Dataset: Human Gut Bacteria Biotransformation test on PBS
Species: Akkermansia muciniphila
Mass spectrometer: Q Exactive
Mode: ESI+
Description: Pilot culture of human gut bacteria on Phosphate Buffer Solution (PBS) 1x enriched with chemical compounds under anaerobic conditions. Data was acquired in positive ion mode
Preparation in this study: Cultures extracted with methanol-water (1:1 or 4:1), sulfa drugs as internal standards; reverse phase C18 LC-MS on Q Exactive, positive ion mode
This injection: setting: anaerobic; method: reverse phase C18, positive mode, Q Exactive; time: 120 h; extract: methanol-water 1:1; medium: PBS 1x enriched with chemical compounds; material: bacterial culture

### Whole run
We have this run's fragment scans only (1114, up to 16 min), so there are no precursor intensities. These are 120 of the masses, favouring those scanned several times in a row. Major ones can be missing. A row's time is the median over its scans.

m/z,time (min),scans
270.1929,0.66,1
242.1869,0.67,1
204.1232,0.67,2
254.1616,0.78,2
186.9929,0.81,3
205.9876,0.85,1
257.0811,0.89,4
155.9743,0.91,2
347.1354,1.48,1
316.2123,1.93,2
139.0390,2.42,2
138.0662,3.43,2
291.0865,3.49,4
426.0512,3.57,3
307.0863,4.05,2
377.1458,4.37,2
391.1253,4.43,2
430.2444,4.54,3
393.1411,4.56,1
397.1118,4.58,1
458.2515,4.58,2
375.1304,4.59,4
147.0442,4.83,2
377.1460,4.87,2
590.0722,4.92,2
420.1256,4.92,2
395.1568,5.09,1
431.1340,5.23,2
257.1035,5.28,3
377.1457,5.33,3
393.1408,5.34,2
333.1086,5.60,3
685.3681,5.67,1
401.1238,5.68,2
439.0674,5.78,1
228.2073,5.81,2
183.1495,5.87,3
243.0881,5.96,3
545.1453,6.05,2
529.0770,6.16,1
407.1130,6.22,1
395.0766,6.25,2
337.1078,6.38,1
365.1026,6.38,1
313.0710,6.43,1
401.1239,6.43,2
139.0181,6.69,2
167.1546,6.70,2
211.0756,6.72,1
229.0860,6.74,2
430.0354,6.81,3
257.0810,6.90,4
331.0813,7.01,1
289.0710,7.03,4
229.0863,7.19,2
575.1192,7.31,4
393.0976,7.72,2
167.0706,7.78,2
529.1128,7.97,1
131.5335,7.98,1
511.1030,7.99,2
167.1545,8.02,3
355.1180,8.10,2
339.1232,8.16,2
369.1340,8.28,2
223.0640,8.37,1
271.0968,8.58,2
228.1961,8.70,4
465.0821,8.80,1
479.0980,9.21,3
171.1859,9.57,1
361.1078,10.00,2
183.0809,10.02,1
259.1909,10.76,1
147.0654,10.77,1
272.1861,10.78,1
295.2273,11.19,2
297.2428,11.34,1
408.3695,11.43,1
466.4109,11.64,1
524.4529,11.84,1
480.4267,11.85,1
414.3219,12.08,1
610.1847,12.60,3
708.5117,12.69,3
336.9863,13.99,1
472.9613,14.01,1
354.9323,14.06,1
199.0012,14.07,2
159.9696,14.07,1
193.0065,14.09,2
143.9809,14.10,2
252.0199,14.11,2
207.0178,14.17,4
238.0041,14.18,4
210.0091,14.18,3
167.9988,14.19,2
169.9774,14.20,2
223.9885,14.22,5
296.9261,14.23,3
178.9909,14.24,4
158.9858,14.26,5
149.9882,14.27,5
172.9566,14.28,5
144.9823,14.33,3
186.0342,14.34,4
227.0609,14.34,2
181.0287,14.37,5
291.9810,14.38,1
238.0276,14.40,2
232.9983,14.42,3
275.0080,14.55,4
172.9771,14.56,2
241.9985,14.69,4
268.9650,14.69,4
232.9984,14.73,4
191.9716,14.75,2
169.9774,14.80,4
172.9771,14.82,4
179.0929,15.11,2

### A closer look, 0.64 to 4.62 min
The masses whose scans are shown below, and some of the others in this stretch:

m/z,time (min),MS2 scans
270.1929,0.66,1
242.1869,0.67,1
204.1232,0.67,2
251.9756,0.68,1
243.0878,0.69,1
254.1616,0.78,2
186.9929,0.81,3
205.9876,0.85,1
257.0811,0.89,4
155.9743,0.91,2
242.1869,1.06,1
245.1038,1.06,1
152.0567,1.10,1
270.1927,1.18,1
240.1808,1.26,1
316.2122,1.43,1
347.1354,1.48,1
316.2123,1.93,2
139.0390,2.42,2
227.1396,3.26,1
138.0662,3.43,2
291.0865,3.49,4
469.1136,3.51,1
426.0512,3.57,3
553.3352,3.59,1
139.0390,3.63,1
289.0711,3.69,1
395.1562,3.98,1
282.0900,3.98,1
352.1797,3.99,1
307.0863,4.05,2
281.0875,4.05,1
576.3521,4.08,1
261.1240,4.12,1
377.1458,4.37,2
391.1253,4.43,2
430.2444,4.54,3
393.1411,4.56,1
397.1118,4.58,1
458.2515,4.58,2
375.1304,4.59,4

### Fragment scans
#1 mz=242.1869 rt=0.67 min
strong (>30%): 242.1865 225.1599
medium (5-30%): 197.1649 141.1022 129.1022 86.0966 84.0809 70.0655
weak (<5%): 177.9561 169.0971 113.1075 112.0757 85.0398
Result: C12H24N3O2+; most likely C12H23N3O2 as [M+H]+. No structure assigned. Estimated probability 0.73.
Peak assignments:
  70.0655: C4H8N+ (loss of C8H16N2O2)
  84.0809: C5H10N+ (loss of C7H14N2O2)
  85.0398: C3H5N2O+ (loss of C9H19NO)
  86.0966: C5H12N+ (loss of C7H12N2O2)
  129.1022: C6H13N2O+ (loss of C6H11NO)
  141.1022: C7H13N2O+ (loss of C5H11NO)
  169.0971: C8H13N2O2+ (loss of C4H11N)
  197.1649: C11H21N2O+ (loss of CH3NO)
  225.1599: C12H21N2O2+ (loss of NH3)
  242.1865: C12H24N3O2+ (precursor)
Ranked candidates for C12H23N3O2 [M+H]+:
  3-(4-aminobutyl)-6-(2-methylpropyl)piperazine-2,5-dione, CC(C)CC1NC(=O)C(CCCCN)NC1=O 40%
  3-(4-aminobutyl)-6-[(2S)-butan-2-yl]piperazine-2,5-dione, CCC(C)C1NC(=O)C(CCCCN)NC1=O (in silico) 10%
  something else 50%

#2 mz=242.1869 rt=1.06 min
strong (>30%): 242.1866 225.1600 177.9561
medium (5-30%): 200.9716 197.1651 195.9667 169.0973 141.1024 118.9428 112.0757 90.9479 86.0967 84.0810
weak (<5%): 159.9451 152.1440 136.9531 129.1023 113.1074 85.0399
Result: C12H24N3O2+; most likely C12H23N3O2 as [M+H]+. No structure assigned. Estimated probability 0.71.
Peak assignments:
  84.0810: C5H10N+ (loss of C7H14N2O2)
  85.0399: C3H5N2O+ (loss of C9H19NO)
  86.0967: C5H12N+ (loss of C7H12N2O2)
  112.0757: C6H10NO+ (loss of C6H14N2O)
  113.1074: C6H13N2+ (loss of C6H11NO2)
  129.1023: C6H13N2O+ (loss of C6H11NO)
  141.1024: C7H13N2O+ (loss of C5H11NO)
  169.0973: C8H13N2O2+ (loss of C4H11N)
  197.1651: C11H21N2O+ (loss of CH3NO)
  225.1600: C12H21N2O2+ (loss of NH3)
  242.1866: C12H24N3O2+ (precursor)
Ranked candidates for C12H23N3O2 [M+H]+:
  3-(4-aminobutyl)-6-(2-methylpropyl)piperazine-2,5-dione, CC(C)CC1NC(=O)C(CCCCN)NC1=O 40%
  3-(4-aminobutyl)-6-[(2S)-butan-2-yl]piperazine-2,5-dione, CCC(C)C1NC(=O)C(CCCCN)NC1=O (in silico) 10%
  something else 50%

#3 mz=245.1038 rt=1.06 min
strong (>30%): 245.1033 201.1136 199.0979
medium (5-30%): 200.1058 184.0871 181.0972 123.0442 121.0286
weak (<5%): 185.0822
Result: C12H13N4O2+; most likely C12H12N4O2 as [M+H]+. No structure assigned. Estimated probability 0.81.
Peak assignments:
  121.0286: C7H5O2+ (loss of C5H8N4)
  123.0442: C7H7O2+ (loss of C5H6N4)
  184.0871: C11H10N3+ (loss of CH3NO2)
  185.0822: C10H9N4+ (loss of C2H4O2)
  199.0979: C11H11N4+ (loss of CH2O2)
  200.1058: C11H12N4+•
  201.1136: C11H13N4+ (loss of CO2)
  245.1033: C12H13N4O2+ (precursor)

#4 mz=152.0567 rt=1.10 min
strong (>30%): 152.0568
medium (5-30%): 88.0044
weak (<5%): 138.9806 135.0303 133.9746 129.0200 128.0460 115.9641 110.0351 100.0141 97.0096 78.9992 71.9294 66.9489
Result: Ion formula C5H6N5O+; adduct and structure open.

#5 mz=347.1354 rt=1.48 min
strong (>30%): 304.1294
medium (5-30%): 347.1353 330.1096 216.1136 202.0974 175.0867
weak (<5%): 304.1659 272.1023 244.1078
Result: Ion formula C16H19N4O5+; adduct and structure open. Estimated probability 0.99.
Peak assignments:
  175.0867: C10H11N2O+ (loss of C6H8N2O4)
  202.0974: C11H12N3O+ (loss of C5H7NO4)
  216.1136: C12H14N3O+ (loss of C4H5NO4)
  272.1023: C14H14N3O3+ (loss of C2H5NO2)
  304.1294: C15H18N3O4+ (loss of HNCO)
  330.1096: C16H16N3O5+ (loss of NH3)
  347.1353: C16H19N4O5+ (precursor)

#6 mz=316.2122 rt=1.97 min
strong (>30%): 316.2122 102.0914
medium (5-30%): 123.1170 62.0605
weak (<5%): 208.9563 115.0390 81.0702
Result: C16H30NO5+; most likely C16H29NO5 as [M+H]+. No structure assigned. Estimated probability 0.90.
Peak assignments:
  62.0605: C2H8NO+
  81.0702: C6H9+
  102.0914: C5H12NO+
  123.1170: C9H15+ (loss of C7H15NO5)
  316.2122: C16H30NO5+ (precursor)
Ranked candidates for C16H29NO5 [M+H]+:
  COC(=O)CCC(=O)OCCN1C(C)(C)CC(O)CC1(C)C 11%
  CC1(C)CC(OC(=O)CCCC(=O)O)CC(C)(C)N1CCO (in silico) 3%
  COC(=O)CCC(=O)OC1CC(C)(C)N(CCO)C(C)(C)C1 (in silico) 3%
  something else 83%

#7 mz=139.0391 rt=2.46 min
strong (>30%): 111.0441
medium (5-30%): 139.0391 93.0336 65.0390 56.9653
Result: Tentatively 3,4-Dihydroxybenzaldehyde, O=Cc1ccc(O)c(O)c1 or a related isomer (C7H6O3, [M+H]+). Estimated probability 0.53.
Peak assignments:
  65.0390: C5H5+ (loss of C2H2O3)
  93.0336: C6H5O+ (loss of CH2O2)
  111.0441: C6H7O2+ (loss of CO)
  139.0391: C7H7O3+ (precursor)
Ranked candidates for C7H6O3 [M+H]+:
  3,4-Dihydroxybenzaldehyde, O=Cc1ccc(O)c(O)c1 35%
  2,5-Dihydroxybenzaldehyde, O=Cc1cc(O)ccc1O 6%
  2,3-Dihydroxybenzaldehyde, O=Cc1cccc(O)c1O 6%
  something else 53%

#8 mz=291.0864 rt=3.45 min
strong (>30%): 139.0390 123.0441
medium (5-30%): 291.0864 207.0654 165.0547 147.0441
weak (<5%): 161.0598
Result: [M+H]+, C15H14O6, OC1Cc2c(O)cc(O)cc2OC1c1ccc(O)c(O)c1, epicatechin [level 2] The isomer 3`,4,4`,5,7-Pentahydroxyflavan (Oc1cc(O)c2c(c1)OC(c1ccc(O)c(O)c1)CC2O) fits about as well.
Peak assignments:
  123.0441: C7H7O2+ (loss of C8H8O4)
  139.0390: C7H7O3+ (loss of C8H8O3)
  147.0441: C9H7O2+ (loss of C6H8O4)
  161.0598: C10H9O2+ (loss of C5H6O4)
  165.0547: C9H9O3+ (loss of C6H6O3)
  207.0654: C11H11O4+ (loss of C4H4O2)
  291.0864: C15H15O6+ (precursor)

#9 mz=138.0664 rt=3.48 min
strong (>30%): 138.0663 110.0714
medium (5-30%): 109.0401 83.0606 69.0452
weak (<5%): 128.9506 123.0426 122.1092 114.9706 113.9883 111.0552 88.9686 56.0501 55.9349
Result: Ion formula C6H8N3O+; adduct and structure open. Estimated probability 1.00.
Peak assignments:
  56.0501: C3H6N+ (loss of C3H2N2O)
  69.0452: C3H5N2+ (loss of C3H3NO)
  83.0606: C4H7N2+ (loss of C2HNO)
  109.0401: C5H5N2O+ (loss of CH3N)
  110.0714: C5H8N3+ (loss of CO)
  111.0552: C5H7N2O+ (loss of HCN)
  123.0426: C5H5N3O+•
  138.0663: C6H8N3O+ (precursor)

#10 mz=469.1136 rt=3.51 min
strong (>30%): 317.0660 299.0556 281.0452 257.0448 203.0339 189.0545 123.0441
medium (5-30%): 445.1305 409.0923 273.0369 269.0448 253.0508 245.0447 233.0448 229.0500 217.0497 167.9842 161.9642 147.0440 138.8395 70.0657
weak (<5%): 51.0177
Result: Ion formula C24H21O10+; adduct and structure open. Estimated probability 0.95.
Peak assignments:
  123.0441: C7H7O2+
  147.0440: C9H7O2+
  189.0545: C11H9O3+
  203.0339: C11H7O4+
  217.0497: C12H9O4+
  229.0500: C13H9O4+
  233.0448: C12H9O5+
  245.0447: C13H9O5+
  257.0448: C14H9O5+
  269.0448: C15H9O5+
  281.0452: C16H9O5+ (loss of C8H12O5)
  299.0556: C16H11O6+ (loss of C8H10O4)
  317.0660: C16H13O7+ (loss of C8H8O3)
  409.0923: C22H17O8+ (loss of C2H4O2)

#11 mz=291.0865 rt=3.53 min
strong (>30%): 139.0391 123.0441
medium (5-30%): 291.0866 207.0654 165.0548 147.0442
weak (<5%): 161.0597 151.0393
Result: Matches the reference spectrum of epicatechin. Formula C15H14O6, ion [M+H]+, structure Oc1cc(O)c2c(c1)OC(c1ccc(O)c(O)c1)C(O)C2. Ambiguous: 3`,4,4`,5,7-Pentahydroxyflavan (Oc1cc(O)c2c(c1)OC(c1ccc(O)c(O)c1)CC2O) fits too.
Peak assignments:
  123.0441: C7H7O2+ (loss of C8H8O4)
  139.0391: C7H7O3+ (loss of C8H8O3)
  147.0442: C9H7O2+ (loss of C6H8O4)
  151.0393: C8H7O3+ (loss of C7H8O3)
  161.0597: C10H9O2+ (loss of C5H6O4)
  165.0548: C9H9O3+ (loss of C6H6O3)
  207.0654: C11H11O4+ (loss of C4H4O2)
  291.0866: C15H15O6+ (precursor)

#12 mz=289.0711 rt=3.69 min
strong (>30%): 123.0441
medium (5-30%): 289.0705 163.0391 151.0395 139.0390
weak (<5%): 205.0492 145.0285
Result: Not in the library, but it fragments like 3`,4,4`,5,7-Pentahydroxyflavan (Oc1cc(O)c2c(c1)OC(c1ccc(O)c(O)c1)CC2O) offset by -2.0157 = -H2. Formula C15H12O6, [M+H]+. Treat the relationship as a lead only.
Peak assignments:
  123.0441: C7H7O2+ (loss of C8H6O4)
  139.0390: C7H7O3+ (loss of C8H6O3)
  145.0285: C9H5O2+ (loss of C6H8O4)
  151.0395: C8H7O3+ (loss of C7H6O3)
  163.0391: C9H7O3+ (loss of C6H6O3)
  205.0492: C11H9O4+ (loss of C4H4O2)
  289.0705: C15H13O6+ (precursor)

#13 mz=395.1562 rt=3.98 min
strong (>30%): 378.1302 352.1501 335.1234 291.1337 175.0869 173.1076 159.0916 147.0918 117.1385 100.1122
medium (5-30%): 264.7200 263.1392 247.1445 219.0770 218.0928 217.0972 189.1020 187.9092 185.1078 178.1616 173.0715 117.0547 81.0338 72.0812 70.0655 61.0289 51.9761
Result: C17H23N4O7+; most likely C17H22N4O7 as [M+H]+. No structure assigned. Estimated probability 0.89.
Peak assignments:
  61.0289: C2H5O2+
  70.0655: C4H8N+
  72.0812: C4H10N+
  81.0338: C5H5O+
  100.1122: C6H14N+
  117.0547: C5H9O3+
  117.1385: C6H17N2+
  147.0918: C9H11N2+
  159.0916: C10H11N2+
  173.0715: C10H9N2O+
  173.1076: C11H13N2+
  175.0869: C10H11N2O+
  185.1078: C12H13N2+
  189.1020: C11H13N2O+
  217.0972: C12H13N2O2+ (loss of C5H10N2O5)
  218.0928: C11H12N3O2+ (loss of C6H11NO5)
  219.0770: C11H11N2O3+ (loss of C6H12N2O4)
  247.1445: C14H19N2O2+ (loss of C3H4N2O5)
  263.1392: C14H19N2O3+ (loss of C3H4N2O4)
  291.1337: C15H19N2O4+ (loss of C2H4N2O3)
  335.1234: C16H19N2O6+ (loss of CH4N2O)
  352.1501: C16H22N3O6+ (loss of HNCO)
  378.1302: C17H20N3O7+ (loss of NH3)
Ranked candidates for C17H22N4O7 [M+H]+:
  Cc1cc2nc(C(=O)NC(N)=O)c(=O)n(CC(O)C(O)C(O)CO)c2cc1C (in silico) 11%
  something else 89%

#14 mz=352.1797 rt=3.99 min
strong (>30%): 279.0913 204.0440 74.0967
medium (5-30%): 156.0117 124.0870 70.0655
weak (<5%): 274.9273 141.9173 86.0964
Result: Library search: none. No confident formula.

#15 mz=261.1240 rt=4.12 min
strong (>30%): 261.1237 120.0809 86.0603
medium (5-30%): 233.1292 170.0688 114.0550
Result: Formula C14H16N2O3, ion [M+H]+. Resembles cyclo(Phe-4-Hyp) (O=C1NC(Cc2ccccc2)C(=O)N2CC(O)CC12) but not peak for peak; possibly an isomer. The spectrum does not separate it from cyclo(-L-Phe-D-6-Hyp) (O=C1C(Cc2ccccc2)NC(=O)C2(O)CCCN12).
Peak assignments:
  114.0550: C5H8NO2+ (loss of C9H9NO)
  120.0809: C8H10N+ (loss of C6H7NO3)
  233.1292: C13H17N2O2+ (loss of CO)
  261.1237: C14H17N2O3+ (precursor)

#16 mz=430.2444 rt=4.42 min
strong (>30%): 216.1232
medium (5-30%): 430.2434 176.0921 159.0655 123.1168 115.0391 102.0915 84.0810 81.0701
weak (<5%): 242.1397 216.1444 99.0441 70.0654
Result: Likely COC(=O)CCC(=O)OCCN1C(C)(C)CC(OC(=O)CCC(=O)OC)CC1(C)C (C21H35NO8, [M+H]+). Estimated probability 0.77. Class: Carboxylic acids and derivatives.
Peak assignments:
  81.0701: C6H9+
  84.0810: C5H10N+ tetrahydropyridinium (piperidine type)
  99.0441: C5H7O2+
  102.0915: C5H12NO+
  115.0391: C5H7O3+
  123.1168: C9H15+
  159.0655: C7H11O4+
  176.0921: C7H14NO4+
  216.1232: C10H18NO4+
  242.1397: C12H20NO4+ (loss of C9H16O4)
  430.2434: C21H36NO8+ (precursor)
Ranked candidates for C21H35NO8 [M+H]+:
  COC(=O)CCC(=O)OCCN1C(C)(C)CC(OC(=O)CCC(=O)OC)CC1(C)C 77%
  something else 23%

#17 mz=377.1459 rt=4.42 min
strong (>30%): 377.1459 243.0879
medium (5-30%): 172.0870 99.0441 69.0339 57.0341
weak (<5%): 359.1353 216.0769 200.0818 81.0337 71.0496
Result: C17H20N4O6, seen as [M+H]+. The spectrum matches Riboflavin, Cc1cc2nc3c(=O)[nH]c(=O)nc-3n(CC(O)C(O)C(O)CO)c2cc1C (MSI level 2). No standard was run, so an isomer is possible.
Peak assignments:
  57.0341: C3H5O+
  69.0339: C4H5O+
  71.0496: C4H7O+
  81.0337: C5H5O+
  99.0441: C5H7O2+
  172.0870: C10H10N3+
  200.0818: C11H10N3O+ (loss of C6H11NO5)
  216.0769: C11H10N3O2+ (loss of C6H11NO4)
  243.0879: C12H11N4O2+ (loss of C5H10O4)
  359.1353: C17H19N4O5+ (loss of H2O)
  377.1459: C17H21N4O6+ (precursor)

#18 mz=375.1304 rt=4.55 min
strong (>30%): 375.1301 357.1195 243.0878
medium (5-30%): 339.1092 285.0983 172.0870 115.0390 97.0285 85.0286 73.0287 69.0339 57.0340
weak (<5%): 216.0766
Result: Ion formula C17H19N4O6+; adduct and structure open. Estimated probability 1.00.
Peak assignments:
  57.0340: C3H5O+
  69.0339: C4H5O+
  73.0287: C3H5O2+
  85.0286: C4H5O2+
  97.0285: C5H5O2+
  115.0390: C5H7O3+
  172.0870: C10H10N3+
  216.0766: C11H10N3O2+ (loss of C6H9NO4)
  243.0878: C12H11N4O2+ (loss of C5H8O4)
  285.0983: C14H13N4O3+ (loss of C3H6O3)
  339.1092: C17H15N4O4+ (loss of 2 H2O)
  357.1195: C17H17N4O5+ (loss of H2O)
  375.1301: C17H19N4O6+ (precursor)

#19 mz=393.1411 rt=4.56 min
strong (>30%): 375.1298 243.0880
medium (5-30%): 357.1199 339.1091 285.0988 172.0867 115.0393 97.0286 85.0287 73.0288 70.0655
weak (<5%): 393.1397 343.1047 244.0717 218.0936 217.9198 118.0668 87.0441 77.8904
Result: C17H21N4O7+; most likely C17H20N4O7 as [M+H]+. No structure assigned. Estimated probability 0.98.
Peak assignments:
  70.0655: C4H8N+
  73.0288: C3H5O2+
  85.0287: C4H5O2+
  97.0286: C5H5O2+
  115.0393: C5H7O3+
  172.0867: C10H10N3+
  243.0880: C12H11N4O2+ (loss of C5H10O5)
  244.0717: C12H10N3O3+ (loss of C5H11NO4)
  285.0988: C14H13N4O3+ (loss of C3H8O4)
  339.1091: C17H15N4O4+ (loss of 3 H2O)
  343.1047: C16H15N4O5+
  357.1199: C17H17N4O5+ (loss of 2 H2O)
  375.1298: C17H19N4O6+ (loss of H2O)
  393.1397: C17H21N4O7+ (precursor)
Ranked candidates for C17H20N4O7 [M+H]+:
  Cc1cc2nc3c(=O)[nH]c(=O)nc-3n(CC(O)C(O)C(O)C(O)O)c2cc1C 17%
  Cc1cc2nc3c(=O)[nH]c(=O)nc-3n(C(O)C(O)C(O)C(O)CO)c2cc1C (in silico) 5%
  something else 78%

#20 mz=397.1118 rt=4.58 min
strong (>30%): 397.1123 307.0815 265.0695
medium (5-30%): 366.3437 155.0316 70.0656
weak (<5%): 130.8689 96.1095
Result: C17H18N4NaO6+; most likely C17H18N4O6 as [M+Na]+. No structure assigned. Estimated probability 0.93. Class: Pteridines and derivatives.
Peak assignments:
  70.0656: C4H8N+
  155.0316: C5H8NaO4+
  265.0695: C12H10N4NaO2+ (loss of C5H8O4)
  397.1123: C17H18N4NaO6+ (precursor)
Ranked candidates for C17H18N4O6 [M+Na]+:
  Cc1cc2nc3c(=O)[nH]c(=O)nc-3n(CC(O)C(O)C(=O)CO)c2cc1C 23%
  something else 77%

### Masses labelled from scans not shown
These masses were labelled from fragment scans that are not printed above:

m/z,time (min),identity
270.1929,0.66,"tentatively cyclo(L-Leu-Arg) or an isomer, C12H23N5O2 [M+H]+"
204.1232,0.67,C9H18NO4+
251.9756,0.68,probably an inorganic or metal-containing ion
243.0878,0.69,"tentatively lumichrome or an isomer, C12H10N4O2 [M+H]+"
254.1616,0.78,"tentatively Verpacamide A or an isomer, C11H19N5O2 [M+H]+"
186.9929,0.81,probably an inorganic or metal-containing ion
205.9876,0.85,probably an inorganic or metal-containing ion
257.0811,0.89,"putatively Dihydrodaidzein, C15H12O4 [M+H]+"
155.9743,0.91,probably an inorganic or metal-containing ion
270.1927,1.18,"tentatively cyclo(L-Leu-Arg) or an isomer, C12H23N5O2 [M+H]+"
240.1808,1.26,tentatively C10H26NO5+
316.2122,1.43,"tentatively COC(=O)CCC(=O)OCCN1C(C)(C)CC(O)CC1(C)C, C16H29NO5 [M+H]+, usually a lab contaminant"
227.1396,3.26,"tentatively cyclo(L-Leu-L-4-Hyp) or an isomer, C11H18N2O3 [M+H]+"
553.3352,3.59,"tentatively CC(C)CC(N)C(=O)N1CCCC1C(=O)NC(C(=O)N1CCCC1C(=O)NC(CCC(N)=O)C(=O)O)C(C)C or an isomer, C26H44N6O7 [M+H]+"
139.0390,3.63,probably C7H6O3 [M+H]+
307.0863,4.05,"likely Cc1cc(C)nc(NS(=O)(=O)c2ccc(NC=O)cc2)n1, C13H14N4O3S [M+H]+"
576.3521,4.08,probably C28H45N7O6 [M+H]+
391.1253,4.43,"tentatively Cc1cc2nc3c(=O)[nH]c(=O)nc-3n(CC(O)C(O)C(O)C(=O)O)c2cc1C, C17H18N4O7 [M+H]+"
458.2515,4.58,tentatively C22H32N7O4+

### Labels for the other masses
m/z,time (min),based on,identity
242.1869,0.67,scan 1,probably C12H23N3O2 [M+H]+
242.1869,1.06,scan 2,probably C12H23N3O2 [M+H]+
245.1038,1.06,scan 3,probably C12H12N4O2 [M+H]+
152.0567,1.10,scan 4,probably C5H6N5O+
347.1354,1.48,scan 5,C16H19N4O5+
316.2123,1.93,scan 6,probably C16H29NO5 [M+H]+
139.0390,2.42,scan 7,"tentatively 3,4-Dihydroxybenzaldehyde or an isomer, C7H6O3 [M+H]+"
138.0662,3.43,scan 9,C6H8N3O+
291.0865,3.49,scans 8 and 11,"putatively epicatechin or an isomer, C15H14O6 [M+H]+"
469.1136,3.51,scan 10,C24H21O10+
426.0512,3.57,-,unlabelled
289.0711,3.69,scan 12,probably C15H12O6 [M+H]+
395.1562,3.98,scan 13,probably C17H22N4O7 [M+H]+
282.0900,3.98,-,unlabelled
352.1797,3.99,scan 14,unlabelled
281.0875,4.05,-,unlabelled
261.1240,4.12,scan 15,"tentatively cyclo(Phe-4-Hyp) or an isomer, C14H16N2O3 [M+H]+"
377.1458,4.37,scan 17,"putatively Riboflavin, C17H20N4O6 [M+H]+"
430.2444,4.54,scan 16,"likely COC(=O)CCC(=O)OCCN1C(C)(C)CC(OC(=O)CCC(=O)OC)CC1(C)C, C21H35NO8 [M+H]+, usually a lab contaminant"
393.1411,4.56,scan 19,probably C17H20N4O7 [M+H]+
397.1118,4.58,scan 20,probably C17H18N4O6 [M+Na]+
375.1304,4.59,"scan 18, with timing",probably [M+H-H2O]+ of the molecule that gives 393.1411 (C17H20N4O7)

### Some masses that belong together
- At 4.56 min, 2 masses probably come from one molecule, C17H20N4O7: 393.1411 [M+H]+ and 375.1304 [M+H-H2O]+.